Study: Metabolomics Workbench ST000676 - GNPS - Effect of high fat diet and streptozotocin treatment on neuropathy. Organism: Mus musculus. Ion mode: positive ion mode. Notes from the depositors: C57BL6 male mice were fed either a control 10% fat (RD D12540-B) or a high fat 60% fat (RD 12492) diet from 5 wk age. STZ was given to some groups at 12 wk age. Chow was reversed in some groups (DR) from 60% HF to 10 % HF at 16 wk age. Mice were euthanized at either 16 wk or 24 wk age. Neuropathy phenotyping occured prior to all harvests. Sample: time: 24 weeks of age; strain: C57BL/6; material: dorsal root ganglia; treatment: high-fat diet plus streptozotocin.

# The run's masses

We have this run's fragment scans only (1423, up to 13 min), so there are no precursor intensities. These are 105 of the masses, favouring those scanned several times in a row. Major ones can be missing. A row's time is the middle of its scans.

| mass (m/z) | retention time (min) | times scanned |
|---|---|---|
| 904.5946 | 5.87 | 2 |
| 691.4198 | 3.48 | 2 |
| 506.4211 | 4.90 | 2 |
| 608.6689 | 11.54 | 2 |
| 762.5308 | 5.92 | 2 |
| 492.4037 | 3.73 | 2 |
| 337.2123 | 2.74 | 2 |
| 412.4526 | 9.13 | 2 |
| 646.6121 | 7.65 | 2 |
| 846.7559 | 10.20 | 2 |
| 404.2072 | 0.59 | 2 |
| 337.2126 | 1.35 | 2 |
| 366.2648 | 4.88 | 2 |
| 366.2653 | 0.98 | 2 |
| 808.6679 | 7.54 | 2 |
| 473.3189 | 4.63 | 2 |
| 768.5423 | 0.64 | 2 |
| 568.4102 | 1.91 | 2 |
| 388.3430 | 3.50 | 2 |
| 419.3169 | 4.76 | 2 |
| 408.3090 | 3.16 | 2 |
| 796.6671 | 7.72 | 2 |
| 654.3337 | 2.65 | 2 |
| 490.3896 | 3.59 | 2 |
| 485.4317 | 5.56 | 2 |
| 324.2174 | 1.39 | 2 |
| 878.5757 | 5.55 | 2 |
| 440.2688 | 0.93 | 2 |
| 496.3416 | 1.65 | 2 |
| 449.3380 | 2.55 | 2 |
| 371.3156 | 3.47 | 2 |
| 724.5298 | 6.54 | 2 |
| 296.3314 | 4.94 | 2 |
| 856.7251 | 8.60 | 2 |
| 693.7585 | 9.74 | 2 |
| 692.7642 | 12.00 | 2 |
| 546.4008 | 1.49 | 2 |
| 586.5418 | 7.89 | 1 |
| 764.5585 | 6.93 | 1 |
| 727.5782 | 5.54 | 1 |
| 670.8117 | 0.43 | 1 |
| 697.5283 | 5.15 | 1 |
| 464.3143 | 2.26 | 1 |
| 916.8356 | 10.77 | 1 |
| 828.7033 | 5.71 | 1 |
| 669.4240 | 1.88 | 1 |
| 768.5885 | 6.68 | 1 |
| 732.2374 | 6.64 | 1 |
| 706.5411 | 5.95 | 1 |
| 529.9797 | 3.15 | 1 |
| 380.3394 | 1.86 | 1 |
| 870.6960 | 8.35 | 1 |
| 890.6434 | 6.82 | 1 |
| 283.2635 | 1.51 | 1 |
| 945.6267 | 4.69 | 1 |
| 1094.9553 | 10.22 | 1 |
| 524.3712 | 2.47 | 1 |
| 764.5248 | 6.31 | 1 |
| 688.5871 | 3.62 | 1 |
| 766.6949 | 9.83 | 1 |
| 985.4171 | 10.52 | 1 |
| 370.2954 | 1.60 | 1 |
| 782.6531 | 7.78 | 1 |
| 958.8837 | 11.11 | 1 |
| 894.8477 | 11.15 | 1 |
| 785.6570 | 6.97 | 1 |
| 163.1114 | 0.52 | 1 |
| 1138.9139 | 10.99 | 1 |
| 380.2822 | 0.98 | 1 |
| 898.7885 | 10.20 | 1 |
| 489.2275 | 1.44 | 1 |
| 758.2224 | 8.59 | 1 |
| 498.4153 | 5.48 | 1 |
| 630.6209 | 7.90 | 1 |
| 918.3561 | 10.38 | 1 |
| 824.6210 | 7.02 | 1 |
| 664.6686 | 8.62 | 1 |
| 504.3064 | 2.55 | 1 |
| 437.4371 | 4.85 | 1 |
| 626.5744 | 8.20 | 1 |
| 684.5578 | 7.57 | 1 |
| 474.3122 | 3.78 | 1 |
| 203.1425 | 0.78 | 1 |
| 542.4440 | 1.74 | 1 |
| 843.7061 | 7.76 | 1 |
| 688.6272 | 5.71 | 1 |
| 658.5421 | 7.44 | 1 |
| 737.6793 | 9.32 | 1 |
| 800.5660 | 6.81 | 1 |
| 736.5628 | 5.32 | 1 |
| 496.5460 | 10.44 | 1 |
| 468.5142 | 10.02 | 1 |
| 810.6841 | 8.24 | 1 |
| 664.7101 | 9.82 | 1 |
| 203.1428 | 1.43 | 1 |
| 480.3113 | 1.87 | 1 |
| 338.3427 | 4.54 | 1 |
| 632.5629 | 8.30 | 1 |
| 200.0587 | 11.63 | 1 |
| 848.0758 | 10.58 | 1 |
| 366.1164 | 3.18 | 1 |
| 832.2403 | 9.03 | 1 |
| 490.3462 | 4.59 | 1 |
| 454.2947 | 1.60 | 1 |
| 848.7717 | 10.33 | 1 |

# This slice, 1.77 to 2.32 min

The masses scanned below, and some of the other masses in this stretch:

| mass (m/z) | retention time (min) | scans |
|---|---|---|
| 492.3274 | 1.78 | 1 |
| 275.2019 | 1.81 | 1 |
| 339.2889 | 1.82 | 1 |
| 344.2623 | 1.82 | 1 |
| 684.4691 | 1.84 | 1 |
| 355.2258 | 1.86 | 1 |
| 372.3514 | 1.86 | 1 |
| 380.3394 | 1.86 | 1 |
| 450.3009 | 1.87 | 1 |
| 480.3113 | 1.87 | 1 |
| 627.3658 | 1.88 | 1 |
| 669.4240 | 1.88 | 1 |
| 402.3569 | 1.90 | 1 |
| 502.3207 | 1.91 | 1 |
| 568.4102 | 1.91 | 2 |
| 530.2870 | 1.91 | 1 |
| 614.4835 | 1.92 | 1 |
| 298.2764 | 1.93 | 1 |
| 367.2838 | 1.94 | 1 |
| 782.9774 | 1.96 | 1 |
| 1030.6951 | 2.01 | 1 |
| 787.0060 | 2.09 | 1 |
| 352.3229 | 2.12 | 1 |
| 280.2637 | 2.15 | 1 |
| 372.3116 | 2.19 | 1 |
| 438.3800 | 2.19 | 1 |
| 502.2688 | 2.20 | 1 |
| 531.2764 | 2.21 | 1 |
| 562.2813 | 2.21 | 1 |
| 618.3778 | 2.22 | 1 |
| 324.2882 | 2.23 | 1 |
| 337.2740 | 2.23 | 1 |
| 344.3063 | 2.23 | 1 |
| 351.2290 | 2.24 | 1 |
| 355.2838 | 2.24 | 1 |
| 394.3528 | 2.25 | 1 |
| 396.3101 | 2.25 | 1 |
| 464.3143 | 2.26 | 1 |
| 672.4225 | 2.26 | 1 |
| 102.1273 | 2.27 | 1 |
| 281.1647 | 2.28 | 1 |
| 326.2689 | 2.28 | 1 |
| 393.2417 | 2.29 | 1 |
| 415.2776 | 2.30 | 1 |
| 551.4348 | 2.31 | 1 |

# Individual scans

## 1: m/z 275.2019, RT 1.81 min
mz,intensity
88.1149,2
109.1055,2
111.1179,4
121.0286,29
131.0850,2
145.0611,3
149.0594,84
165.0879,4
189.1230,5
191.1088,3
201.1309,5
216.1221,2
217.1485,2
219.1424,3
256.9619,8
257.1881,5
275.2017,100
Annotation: Ranked ion formulas (unconfirmed): C18H27O2+ 0.88. Under C18H27O2+: assigned product ions: 257.1881 C18H25O+, 149.0594 C9H9O2+, 121.0286 C7H5O2+.

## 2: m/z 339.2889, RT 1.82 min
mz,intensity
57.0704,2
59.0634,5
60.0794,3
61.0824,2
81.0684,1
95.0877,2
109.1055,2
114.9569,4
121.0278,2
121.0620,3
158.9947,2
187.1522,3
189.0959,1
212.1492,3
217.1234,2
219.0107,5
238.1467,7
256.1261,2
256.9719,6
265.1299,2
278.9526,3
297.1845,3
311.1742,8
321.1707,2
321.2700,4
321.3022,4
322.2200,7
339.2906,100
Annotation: Best ion formula, uncertain: C21H39O3+. This scan alone may not settle the call.

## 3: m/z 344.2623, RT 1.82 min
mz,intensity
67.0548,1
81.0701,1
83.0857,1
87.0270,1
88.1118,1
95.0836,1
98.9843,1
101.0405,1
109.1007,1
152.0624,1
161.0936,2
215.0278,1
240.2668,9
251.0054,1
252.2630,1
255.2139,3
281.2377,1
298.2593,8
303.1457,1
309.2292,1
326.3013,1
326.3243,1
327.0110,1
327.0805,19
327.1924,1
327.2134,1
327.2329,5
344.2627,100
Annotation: Likely formula C19H37NO2S ([M+H]+, ion C19H38NO2S+).

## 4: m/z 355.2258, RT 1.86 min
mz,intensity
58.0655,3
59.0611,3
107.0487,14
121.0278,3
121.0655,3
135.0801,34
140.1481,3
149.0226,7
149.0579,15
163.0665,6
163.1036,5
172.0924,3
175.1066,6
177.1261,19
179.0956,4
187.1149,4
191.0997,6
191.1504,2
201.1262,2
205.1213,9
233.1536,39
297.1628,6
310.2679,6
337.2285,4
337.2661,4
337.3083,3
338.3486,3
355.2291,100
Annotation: Composition C23H31O3+; not identified further. This scan alone may not settle the call.
Chance of each structure for C23H30O3 [M+H]+: Melengestrol, C=C1CC2C3C=C(C)C4=CC(=O)CCC4(C)C3CCC2(C)C1(O)C(C)=O 24%; 1,7-bis(4-methoxy-3-methylphenyl)heptan-4-one, COc1ccc(CCCC(=O)CCCc2ccc(OC)c(C)c2)cc1C 3%; Cc1cc(C2(c3ccc(O)c(O)c3)CCC(C(C)C)CC2)cc(C)c1O 3%; not listed 70%
Annotated peaks: m/z 107.0487 C7H7O+; m/z 121.0278 C7H5O2+; m/z 121.0655 C8H9O+; m/z 135.0801 C9H11O+; m/z 149.0226 C8H5O3+; m/z 177.1261 C12H17O+ (C11H14O2 lost); m/z 201.1262 C14H17O+ (C9H14O2 lost); m/z 205.1213 C13H17O2+ (C10H14O lost); m/z 233.1536 C15H21O2+ (C8H10O lost); m/z 355.2291 C23H31O3+ (precursor)

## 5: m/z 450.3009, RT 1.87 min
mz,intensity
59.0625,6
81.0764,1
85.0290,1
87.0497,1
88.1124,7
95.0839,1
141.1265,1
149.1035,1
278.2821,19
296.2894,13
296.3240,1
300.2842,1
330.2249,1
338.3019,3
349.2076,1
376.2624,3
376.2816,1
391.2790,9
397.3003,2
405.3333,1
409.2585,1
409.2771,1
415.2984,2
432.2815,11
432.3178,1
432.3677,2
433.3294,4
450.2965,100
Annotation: Best ion formula, uncertain: C22H45NO6P+. This scan alone may not settle the call.

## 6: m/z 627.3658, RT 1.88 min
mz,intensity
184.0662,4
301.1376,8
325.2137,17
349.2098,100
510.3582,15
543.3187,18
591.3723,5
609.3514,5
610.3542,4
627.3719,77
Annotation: Ranked ion formulas (unconfirmed): C35H51N2O8+ 0.33.

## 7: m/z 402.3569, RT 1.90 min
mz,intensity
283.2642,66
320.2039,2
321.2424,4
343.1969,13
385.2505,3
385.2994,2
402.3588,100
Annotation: Best ion formula, uncertain: C23H48NO4+. This scan alone may not settle the call.
Annotated peaks: m/z 283.2642 C18H35O2+ (C5H13NO2 lost); m/z 402.3588 C23H48NO4+ (precursor)

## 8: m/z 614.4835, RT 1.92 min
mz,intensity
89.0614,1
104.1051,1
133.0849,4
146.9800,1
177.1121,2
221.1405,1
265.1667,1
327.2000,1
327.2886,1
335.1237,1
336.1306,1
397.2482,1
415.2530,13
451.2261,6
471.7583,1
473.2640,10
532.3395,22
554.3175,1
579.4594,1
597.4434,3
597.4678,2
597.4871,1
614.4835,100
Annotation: Likely formula C31H64O10 ([M+NH4]+, ion C31H68NO10+).

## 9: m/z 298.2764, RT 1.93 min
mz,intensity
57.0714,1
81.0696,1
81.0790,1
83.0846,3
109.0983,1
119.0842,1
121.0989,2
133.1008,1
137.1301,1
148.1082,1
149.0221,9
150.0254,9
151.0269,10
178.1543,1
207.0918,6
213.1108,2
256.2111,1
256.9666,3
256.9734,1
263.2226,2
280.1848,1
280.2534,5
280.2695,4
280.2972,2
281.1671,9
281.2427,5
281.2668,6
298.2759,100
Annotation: Composition C18H36NO2+; not identified further. This scan alone may not settle the call.

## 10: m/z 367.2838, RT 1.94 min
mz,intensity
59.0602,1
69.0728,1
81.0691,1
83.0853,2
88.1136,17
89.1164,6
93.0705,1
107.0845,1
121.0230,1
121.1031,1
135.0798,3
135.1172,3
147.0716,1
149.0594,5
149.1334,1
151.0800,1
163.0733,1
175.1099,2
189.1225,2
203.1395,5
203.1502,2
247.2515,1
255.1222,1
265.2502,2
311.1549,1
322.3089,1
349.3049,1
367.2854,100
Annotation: Small ions: 149.1334 C11H17+, 135.1172 C10H15+, 93.0705 C7H9+, 83.0853 C6H11+, 59.0602 C2H7N2+.

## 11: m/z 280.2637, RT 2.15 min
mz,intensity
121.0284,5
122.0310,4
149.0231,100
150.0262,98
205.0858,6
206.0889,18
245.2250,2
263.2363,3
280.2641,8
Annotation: Best ion formula, uncertain: C18H34NO+. Another ion of the same compound would help confirm this. Some main peaks are unassigned, so the spectrum may be mixed.

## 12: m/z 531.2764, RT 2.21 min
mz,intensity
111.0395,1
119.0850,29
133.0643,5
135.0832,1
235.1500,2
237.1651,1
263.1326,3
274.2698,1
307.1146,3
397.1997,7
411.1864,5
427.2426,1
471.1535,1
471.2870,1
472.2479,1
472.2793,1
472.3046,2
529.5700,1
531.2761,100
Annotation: Best ion formula, uncertain: C33H39O6+. Another ion of the same compound would help confirm this.
Annotated peaks: m/z 119.0850 C9H11+; m/z 133.0643 C9H9O+; m/z 237.1651 C18H21+; m/z 397.1997 C24H29O5+ (C9H10O lost); m/z 531.2761 C33H39O6+ (precursor)

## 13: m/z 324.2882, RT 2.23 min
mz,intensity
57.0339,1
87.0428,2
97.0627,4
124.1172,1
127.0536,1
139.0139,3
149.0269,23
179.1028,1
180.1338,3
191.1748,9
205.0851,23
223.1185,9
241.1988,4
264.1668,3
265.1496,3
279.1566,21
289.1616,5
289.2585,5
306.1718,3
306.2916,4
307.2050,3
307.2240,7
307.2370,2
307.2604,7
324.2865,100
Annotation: Precursor loses NH3 to 307.2604. Small ions: 87.0428 C4H7O2+.

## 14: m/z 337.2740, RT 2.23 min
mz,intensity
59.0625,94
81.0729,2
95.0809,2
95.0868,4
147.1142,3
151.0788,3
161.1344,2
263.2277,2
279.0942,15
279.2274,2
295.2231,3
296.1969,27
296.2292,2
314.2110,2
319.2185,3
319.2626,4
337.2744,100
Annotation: Best ion formula, uncertain: C21H37O3+.

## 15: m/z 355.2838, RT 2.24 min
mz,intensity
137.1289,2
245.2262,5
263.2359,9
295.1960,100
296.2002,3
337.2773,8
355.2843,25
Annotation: Best ion formula, uncertain: C21H39O4+. This scan alone may not settle the call. Some main peaks are unassigned, so the spectrum may be mixed.

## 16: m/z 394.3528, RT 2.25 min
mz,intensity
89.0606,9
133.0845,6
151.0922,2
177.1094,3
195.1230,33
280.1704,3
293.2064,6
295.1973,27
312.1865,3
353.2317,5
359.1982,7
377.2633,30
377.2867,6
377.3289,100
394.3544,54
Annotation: Composition C21H48NO5+; not identified further. This scan alone may not settle the call.

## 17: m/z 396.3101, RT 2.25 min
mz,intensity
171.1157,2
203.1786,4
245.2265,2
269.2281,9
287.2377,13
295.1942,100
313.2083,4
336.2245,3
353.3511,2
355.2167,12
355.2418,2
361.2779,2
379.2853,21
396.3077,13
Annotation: Composition C23H42NO4+; not identified further. Some main peaks are unassigned, so the spectrum may be mixed.

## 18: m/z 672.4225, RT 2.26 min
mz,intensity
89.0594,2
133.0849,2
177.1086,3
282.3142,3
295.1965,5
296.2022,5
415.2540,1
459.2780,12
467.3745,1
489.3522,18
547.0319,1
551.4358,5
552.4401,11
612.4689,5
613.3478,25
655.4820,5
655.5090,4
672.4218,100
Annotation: A weak lead: PC 25:1;O, C33H64NO9P, [M+Na]+.
Annotated peaks: m/z 282.3142 C19H40N+; m/z 296.2022 C20H26NO+; m/z 552.4401 C29H63NO6P+ (C4HNaO3 lost); m/z 613.3478 C30H55NaO9P+ (C3H9N lost); m/z 672.4218 C33H64NNaO9P+ (precursor)

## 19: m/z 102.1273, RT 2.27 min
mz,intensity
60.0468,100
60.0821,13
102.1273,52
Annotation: Best ion formula, uncertain: C6H16N+.

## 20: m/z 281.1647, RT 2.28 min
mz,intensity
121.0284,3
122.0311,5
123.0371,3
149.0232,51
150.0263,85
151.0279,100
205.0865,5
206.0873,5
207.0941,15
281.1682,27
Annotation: Best ion formula, uncertain: C16H23O4+. The selected precursor is its M+2 isotope peak.

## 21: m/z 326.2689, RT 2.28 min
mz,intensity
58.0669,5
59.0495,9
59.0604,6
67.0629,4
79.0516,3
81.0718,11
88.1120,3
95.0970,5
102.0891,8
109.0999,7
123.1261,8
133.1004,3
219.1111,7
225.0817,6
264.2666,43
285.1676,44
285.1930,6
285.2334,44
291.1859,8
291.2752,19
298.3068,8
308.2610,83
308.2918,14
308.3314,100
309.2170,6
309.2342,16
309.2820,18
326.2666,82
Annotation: Best ion formula, uncertain: C19H36NO3+. This scan alone may not settle the call.

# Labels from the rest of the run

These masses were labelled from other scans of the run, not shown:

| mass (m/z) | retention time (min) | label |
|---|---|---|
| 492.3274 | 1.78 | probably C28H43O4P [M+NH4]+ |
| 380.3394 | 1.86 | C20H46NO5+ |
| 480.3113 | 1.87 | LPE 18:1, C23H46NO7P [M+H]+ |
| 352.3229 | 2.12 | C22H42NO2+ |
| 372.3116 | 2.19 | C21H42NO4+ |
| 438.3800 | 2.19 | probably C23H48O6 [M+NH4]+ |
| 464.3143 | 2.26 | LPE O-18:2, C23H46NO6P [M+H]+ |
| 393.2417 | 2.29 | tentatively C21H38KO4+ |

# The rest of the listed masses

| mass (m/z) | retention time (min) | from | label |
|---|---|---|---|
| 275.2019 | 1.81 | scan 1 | unassigned |
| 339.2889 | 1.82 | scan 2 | tentatively C21H39O3+ |
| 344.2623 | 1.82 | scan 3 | probably C19H37NO2S [M+H]+ |
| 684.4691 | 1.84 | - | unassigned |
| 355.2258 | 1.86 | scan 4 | probably C23H31O3+ |
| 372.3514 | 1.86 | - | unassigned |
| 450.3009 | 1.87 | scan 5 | tentatively C22H45NO6P+ |
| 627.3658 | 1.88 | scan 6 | unassigned |
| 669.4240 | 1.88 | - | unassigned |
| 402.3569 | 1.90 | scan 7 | tentatively C23H48NO4+ |
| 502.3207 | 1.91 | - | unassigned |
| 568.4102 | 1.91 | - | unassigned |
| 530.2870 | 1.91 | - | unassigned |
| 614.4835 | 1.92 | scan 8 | probably C31H64O10 [M+NH4]+ |
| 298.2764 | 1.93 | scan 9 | probably C18H36NO2+ |
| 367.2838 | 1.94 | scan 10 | unassigned |
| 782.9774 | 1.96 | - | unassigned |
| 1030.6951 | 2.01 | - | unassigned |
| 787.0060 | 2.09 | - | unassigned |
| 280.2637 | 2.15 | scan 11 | tentatively C18H34NO+ (the spectrum may be mixed) |
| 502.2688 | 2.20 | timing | probably [M+K]+ of the molecule that gives 464.3143 (LPE O-18:2) |
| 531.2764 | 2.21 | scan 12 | tentatively C33H39O6+ |
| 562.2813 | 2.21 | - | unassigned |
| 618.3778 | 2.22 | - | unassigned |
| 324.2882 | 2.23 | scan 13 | unassigned |
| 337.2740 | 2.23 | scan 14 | tentatively C21H37O3+ |
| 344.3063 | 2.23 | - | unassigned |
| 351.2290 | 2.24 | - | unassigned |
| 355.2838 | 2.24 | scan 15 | tentatively C21H39O4+ (the spectrum may be mixed) |
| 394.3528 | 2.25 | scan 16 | probably C21H48NO5+ |
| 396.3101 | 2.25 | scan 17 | probably C23H42NO4+ (the spectrum may be mixed) |
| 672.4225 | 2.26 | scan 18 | tentatively PC 25:1;O, C33H64NO9P [M+Na]+ |
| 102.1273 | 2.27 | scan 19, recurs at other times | tentatively C6H16N+ (perhaps background, or a peak's tail) |
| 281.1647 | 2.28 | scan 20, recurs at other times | perhaps an isotope peak of C16H23O4+ (perhaps background, or a peak's tail) |
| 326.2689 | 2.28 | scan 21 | tentatively C19H36NO3+ |
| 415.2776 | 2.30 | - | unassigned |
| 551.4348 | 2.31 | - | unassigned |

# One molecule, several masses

- At 2.26 min, 2 masses probably come from one molecule, LPE O-18:2 (C23H46NO6P): 464.3143 [M+H]+ and 502.2688 [M+K]+.